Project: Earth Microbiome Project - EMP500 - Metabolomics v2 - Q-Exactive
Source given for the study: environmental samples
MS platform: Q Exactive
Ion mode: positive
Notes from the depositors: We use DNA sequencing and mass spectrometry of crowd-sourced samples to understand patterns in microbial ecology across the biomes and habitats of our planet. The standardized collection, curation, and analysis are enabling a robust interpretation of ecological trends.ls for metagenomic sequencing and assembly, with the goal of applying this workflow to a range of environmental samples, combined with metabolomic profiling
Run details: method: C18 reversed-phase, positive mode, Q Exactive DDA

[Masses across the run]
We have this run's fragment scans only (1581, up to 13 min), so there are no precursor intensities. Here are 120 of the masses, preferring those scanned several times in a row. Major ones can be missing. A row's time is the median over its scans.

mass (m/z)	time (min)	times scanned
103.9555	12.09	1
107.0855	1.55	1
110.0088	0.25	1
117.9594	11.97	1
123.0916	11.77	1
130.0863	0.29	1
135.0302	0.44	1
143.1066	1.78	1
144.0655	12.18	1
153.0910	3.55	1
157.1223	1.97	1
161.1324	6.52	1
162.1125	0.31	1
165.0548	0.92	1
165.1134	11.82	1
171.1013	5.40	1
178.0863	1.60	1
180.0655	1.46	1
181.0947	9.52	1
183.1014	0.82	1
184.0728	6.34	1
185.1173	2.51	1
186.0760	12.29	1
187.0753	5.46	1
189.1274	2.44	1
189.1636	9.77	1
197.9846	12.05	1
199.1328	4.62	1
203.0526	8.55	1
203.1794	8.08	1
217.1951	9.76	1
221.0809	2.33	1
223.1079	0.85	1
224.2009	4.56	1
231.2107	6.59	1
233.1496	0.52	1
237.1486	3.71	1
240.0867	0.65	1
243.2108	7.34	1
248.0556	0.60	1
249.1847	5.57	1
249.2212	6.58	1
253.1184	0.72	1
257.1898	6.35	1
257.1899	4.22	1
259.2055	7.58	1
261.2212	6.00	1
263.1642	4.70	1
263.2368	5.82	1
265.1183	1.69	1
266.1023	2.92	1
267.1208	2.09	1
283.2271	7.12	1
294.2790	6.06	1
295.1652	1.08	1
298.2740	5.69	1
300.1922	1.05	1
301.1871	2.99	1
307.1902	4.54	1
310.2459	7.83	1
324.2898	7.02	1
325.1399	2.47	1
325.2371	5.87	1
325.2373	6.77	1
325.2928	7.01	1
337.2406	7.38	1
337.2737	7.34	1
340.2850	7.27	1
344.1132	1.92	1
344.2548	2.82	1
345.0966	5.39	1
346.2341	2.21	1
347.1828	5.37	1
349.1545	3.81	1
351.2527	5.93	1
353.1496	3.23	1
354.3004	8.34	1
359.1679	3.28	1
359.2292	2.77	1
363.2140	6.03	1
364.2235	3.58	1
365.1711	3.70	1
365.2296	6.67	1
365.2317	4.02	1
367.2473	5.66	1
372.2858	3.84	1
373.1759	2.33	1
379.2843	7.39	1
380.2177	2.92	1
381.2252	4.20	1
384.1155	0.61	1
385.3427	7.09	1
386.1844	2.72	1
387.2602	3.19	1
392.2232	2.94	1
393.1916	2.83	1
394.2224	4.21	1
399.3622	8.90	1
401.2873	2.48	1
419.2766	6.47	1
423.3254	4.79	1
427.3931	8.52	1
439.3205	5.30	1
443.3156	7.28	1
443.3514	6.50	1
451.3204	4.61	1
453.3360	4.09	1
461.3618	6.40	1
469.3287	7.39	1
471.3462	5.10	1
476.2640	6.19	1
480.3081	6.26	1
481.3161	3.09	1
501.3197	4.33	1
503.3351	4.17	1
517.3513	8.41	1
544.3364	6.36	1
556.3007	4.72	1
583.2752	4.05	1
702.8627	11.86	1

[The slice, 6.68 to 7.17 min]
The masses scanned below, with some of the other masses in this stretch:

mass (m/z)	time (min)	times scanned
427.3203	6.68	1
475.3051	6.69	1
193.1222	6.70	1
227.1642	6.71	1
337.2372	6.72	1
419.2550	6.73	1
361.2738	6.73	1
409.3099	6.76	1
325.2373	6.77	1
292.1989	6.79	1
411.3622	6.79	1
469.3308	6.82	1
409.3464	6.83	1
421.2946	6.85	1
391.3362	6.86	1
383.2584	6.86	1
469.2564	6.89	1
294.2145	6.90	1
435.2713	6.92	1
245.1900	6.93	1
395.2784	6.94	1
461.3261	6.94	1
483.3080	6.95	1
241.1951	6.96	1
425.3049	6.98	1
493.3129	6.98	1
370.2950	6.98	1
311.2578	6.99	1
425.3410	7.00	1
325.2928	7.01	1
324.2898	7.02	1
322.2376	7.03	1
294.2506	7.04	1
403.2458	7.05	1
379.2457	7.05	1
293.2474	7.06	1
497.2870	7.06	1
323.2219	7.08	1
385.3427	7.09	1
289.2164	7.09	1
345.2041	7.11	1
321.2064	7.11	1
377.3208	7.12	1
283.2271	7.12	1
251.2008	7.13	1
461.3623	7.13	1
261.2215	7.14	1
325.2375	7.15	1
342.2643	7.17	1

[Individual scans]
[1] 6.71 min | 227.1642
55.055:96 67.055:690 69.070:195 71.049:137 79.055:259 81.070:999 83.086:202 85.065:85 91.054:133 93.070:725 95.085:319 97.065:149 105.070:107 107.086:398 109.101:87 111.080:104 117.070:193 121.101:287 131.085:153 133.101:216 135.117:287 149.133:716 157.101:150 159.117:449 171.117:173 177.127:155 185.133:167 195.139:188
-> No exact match. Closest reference: FA 18:3;O ([M+H]+ 295.2268), shifted by -68.0626 (-C5H8). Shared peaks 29, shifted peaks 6. Formula C13H22O3, [M+H]+. Treat the relationship as a lead only.

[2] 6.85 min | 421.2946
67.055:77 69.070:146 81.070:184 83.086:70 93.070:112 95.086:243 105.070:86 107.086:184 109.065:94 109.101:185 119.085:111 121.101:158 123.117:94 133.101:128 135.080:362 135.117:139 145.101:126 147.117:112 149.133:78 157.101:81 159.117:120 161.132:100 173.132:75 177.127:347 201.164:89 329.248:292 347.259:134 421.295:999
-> Fragments: 329.248 C22H33O2+, 177.127 C12H17O+, 135.080 C9H11O+. Ion formula C25H41O5+; adduct and structure open. (p = 0.92)

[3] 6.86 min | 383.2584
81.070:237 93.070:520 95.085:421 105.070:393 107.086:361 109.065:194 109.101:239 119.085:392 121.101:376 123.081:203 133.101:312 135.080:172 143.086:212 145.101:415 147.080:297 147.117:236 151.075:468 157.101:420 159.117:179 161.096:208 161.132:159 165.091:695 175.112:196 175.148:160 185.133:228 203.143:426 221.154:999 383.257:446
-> Assigned ions: 221.154 C14H21O2+, 165.091 C10H13O2+. Ion formula C25H35O3+; adduct and structure open. (p = 1.00)

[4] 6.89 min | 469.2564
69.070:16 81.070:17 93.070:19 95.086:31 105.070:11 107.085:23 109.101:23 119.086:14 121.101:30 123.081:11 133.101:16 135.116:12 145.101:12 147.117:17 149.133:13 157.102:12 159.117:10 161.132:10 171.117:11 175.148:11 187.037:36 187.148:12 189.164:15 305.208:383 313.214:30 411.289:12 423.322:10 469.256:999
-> Ion C26H38NaO6+, likely [M+Na]+ of C26H38O6; structure open. (p = 0.96)

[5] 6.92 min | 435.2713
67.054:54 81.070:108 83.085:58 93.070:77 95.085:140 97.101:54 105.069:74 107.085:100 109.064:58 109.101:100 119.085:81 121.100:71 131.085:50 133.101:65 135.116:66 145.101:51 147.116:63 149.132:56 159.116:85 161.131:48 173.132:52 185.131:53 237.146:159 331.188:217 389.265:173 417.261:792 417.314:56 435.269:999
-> Precursor loses H2O to 417.261, CH2O2 to 389.265. Small ions: 119.085 C9H11+, 109.101 C8H13+, 107.085 C8H11+, 95.085 C7H11+, 81.070 C6H9+. Ranked ion formulas (unconfirmed): C23H40NaO6+, score 0.52. If right, neutral C23H40O6, [M+Na]+. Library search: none.

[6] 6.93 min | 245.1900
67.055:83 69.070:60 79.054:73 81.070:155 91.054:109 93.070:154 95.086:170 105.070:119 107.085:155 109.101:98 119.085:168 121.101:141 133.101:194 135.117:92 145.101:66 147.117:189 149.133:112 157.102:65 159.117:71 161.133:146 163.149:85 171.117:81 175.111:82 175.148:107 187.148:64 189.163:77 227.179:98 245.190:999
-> Precursor loses H2O to 227.179. Small ions: 119.085 C9H11+, 107.085 C8H11+, 95.086 C7H11+, 93.070 C7H9+, 81.070 C6H9+. No confident formula. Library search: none.

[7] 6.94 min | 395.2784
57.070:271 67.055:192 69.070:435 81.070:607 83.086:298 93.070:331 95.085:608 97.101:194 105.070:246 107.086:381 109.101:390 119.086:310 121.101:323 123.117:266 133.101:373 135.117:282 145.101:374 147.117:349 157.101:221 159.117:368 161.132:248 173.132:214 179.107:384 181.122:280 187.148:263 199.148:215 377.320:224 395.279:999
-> Tentative composition C23H39O5+. (p = 0.55)

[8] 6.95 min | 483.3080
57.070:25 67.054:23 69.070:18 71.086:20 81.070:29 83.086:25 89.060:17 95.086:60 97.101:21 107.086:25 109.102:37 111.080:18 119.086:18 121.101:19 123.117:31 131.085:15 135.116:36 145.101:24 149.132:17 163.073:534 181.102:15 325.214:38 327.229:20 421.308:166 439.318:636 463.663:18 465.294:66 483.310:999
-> Precursor loses CO2 to 439.318. Fragments: 439.318 C27H44NaO3+, 421.308 C27H42NaO2+, 325.214 C20H30NaO2+, 163.073 C8H12NaO2+, 109.102 C8H13+, 95.086 C7H11+. Ion C28H44NaO5+, likely [M+Na]+ of C28H44O5; structure open. (p = 0.90)

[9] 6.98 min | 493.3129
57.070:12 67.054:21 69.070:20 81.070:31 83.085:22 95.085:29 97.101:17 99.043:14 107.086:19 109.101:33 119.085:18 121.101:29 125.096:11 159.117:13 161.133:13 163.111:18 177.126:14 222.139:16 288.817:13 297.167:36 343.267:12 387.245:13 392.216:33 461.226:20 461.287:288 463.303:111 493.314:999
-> Precursor loses CH2O to 463.303, CH4O to 461.287. Small ions: 109.101 C8H13+, 95.085 C7H11+, 83.085 C6H11+, 81.070 C6H9+, 67.054 C5H7+. Ranked ion formulas (unconfirmed): C26H46NaO7+, score 0.11. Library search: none.

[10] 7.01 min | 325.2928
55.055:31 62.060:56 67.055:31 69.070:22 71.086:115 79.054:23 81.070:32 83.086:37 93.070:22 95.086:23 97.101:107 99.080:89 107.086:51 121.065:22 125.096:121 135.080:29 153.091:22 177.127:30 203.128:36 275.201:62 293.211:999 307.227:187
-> Tentative composition C20H38NO2+. The selected precursor is its M+1 isotope peak.

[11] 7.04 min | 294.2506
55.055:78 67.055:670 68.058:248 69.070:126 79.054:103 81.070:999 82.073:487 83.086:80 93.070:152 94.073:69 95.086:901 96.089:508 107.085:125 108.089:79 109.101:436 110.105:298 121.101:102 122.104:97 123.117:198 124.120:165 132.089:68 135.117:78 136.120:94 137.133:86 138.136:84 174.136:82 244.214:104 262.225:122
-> Precursor loses CH4O to 262.225. A weak lead: FA 18:3 methyl ester, C19H32O2, [M+H]+. The selected precursor is its M+1 isotope peak. (p = 0.51)

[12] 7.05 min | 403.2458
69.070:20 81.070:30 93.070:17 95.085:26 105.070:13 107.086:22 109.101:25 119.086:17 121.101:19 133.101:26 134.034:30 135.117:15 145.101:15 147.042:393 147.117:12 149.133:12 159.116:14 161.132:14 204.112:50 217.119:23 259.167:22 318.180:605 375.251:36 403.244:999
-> Tentative composition C22H36NaO5+. This ion alone may not settle the call. (p = 0.70)

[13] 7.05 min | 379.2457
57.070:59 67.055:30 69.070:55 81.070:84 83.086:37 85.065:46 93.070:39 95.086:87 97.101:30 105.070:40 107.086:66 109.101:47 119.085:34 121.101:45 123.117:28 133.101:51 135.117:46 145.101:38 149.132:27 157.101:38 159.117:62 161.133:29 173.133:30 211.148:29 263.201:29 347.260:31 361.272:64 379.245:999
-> Ion formula C20H36NaO5+; adduct and structure open. This ion alone may not settle the call. (p = 0.90)

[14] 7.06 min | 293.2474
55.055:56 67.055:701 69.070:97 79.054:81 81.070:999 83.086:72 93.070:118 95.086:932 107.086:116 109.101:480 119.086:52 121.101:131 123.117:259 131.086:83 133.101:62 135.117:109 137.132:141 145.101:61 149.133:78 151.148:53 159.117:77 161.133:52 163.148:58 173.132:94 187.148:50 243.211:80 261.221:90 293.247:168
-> Assigned ions: 137.132 C10H17+, 123.117 C9H15+, 109.101 C8H13+, 95.086 C7H11+, 81.070 C6H9+, 67.055 C5H7+. A weak lead: FA 18:3 methyl ester, C19H32O2, [M+H]+. (p = 0.59)

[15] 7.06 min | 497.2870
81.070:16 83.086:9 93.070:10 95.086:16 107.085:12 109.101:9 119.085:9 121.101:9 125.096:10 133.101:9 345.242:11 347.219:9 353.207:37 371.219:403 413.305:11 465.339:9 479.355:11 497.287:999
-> Peaks explained: 371.219 C21H32NaO4+, 95.086 C7H11+, 81.070 C6H9+. Ion C28H42NaO6+, likely [M+Na]+ of C28H42O6; structure open. (p = 0.83)

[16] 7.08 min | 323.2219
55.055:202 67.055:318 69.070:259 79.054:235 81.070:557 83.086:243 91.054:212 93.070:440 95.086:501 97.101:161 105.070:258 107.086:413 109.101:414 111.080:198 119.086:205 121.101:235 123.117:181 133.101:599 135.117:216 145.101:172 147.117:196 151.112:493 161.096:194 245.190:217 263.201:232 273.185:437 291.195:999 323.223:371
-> Precursor loses CH4O to 291.195, C2H4O2 to 263.201. Fragment formulas: 291.195 C18H27O3+, 151.112 C10H15O+, 95.086 C7H11+, 81.070 C6H9+. A weak lead: FA 18:4;O2 methyl ester, C19H30O4, [M+H]+. (p = 0.51)

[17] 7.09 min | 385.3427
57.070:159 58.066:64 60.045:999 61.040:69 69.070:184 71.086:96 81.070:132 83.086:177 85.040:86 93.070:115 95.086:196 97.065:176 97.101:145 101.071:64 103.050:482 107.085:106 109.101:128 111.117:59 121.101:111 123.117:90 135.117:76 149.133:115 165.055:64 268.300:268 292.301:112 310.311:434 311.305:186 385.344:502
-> Precursor loses C2H5NO2 to 310.311. Ion C22H45N2O3+, likely [M+H]+ of C22H44N2O3; structure open. (p = 0.80) Class: Carboxylic acids and derivatives. This scan alone may not settle the call.

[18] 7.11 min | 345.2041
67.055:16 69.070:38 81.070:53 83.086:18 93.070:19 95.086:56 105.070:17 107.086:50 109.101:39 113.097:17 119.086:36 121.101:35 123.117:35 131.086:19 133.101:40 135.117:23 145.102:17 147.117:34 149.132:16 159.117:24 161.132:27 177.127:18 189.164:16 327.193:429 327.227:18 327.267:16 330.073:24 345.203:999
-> Precursor loses H2O to 327.193. Ion C19H30NaO4+, likely [M+Na]+ of C19H30O4; structure open. (p = 0.80)

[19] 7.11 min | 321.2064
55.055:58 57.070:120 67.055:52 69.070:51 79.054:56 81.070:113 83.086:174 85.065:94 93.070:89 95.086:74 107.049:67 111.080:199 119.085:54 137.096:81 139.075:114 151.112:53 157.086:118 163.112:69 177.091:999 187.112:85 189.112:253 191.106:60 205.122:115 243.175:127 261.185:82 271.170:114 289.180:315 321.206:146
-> Precursor loses CH4O to 289.180. Ion C19H29O4+, likely [M+H]+ of C19H28O4; structure open. (p = 0.78)

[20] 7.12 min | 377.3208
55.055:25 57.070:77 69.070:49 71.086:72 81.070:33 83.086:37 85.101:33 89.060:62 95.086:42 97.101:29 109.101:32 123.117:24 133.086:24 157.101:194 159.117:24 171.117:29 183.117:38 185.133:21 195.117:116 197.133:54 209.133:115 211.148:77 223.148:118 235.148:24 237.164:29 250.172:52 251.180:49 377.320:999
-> Peaks explained: 223.148 C17H19+, 211.148 C16H19+, 209.133 C16H17+, 195.117 C15H15+, 157.101 C12H13+, 57.070 C4H9+. Ion C28H41+, likely [M+H-2H2O]+ of C28H44O2; structure open. (p = 0.73)

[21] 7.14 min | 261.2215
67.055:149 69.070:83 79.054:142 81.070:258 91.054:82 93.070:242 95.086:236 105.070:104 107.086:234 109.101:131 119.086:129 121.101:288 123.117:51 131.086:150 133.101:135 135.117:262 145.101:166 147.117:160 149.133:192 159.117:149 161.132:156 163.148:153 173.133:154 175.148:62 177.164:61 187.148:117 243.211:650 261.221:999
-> Precursor loses H2O to 243.211. A weak lead: FA 18:3, C18H30O2, [M+H-H2O]+. (p = 0.54)

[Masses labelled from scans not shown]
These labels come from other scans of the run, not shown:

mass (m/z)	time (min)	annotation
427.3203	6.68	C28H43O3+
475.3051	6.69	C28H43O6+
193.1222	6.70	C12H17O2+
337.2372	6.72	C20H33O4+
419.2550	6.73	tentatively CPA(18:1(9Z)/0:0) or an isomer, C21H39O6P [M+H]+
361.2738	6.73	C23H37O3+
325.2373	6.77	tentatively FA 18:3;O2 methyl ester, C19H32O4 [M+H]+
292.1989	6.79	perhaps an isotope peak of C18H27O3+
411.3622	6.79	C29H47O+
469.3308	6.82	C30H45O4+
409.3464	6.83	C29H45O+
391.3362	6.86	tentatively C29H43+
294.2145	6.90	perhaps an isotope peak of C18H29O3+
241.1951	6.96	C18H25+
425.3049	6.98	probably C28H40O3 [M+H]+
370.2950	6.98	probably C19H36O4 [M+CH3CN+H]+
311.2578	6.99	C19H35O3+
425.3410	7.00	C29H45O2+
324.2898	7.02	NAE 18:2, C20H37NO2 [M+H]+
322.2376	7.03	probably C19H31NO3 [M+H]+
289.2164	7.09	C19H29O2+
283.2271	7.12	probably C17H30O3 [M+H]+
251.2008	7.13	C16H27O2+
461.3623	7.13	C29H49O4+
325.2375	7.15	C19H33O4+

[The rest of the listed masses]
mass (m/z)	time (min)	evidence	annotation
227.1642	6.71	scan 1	probably C13H22O3 [M+H]+
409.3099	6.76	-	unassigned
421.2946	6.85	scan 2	C25H41O5+
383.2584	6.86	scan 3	C25H35O3+
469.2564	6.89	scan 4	probably C26H38O6 [M+Na]+
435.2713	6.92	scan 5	unassigned
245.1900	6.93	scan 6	unassigned
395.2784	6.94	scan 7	tentatively C23H39O5+
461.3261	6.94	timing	probably [M+H]+ of the molecule that gives 483.3080 (C28H44O5)
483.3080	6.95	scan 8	probably C28H44O5 [M+Na]+
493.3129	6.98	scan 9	unassigned
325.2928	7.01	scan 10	perhaps an isotope peak of C20H38NO2+
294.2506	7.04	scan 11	perhaps an isotope peak of C19H33O2+
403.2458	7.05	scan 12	tentatively C22H36NaO5+
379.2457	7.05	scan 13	probably C20H36NaO5+
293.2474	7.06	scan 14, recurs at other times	tentatively FA 18:3 methyl ester, C19H32O2 [M+H]+ (perhaps background, or a peak's tail)
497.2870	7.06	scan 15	probably C28H42O6 [M+Na]+
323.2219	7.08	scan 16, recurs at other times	tentatively FA 18:4;O2 methyl ester, C19H30O4 [M+H]+ (perhaps background, or a peak's tail)
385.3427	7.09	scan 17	probably C22H44N2O3 [M+H]+
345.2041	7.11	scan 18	probably C19H30O4 [M+Na]+
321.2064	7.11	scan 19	probably C19H28O4 [M+H]+
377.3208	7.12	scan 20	probably C28H44O2 [M+H-2H2O]+
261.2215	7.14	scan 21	tentatively FA 18:3, C18H30O2 [M+H-H2O]+
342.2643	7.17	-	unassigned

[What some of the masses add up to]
- At 6.95 min, 2 masses probably come from one molecule, C28H44O5: 483.3080 [M+Na]+ and 461.3261 [M+H]+.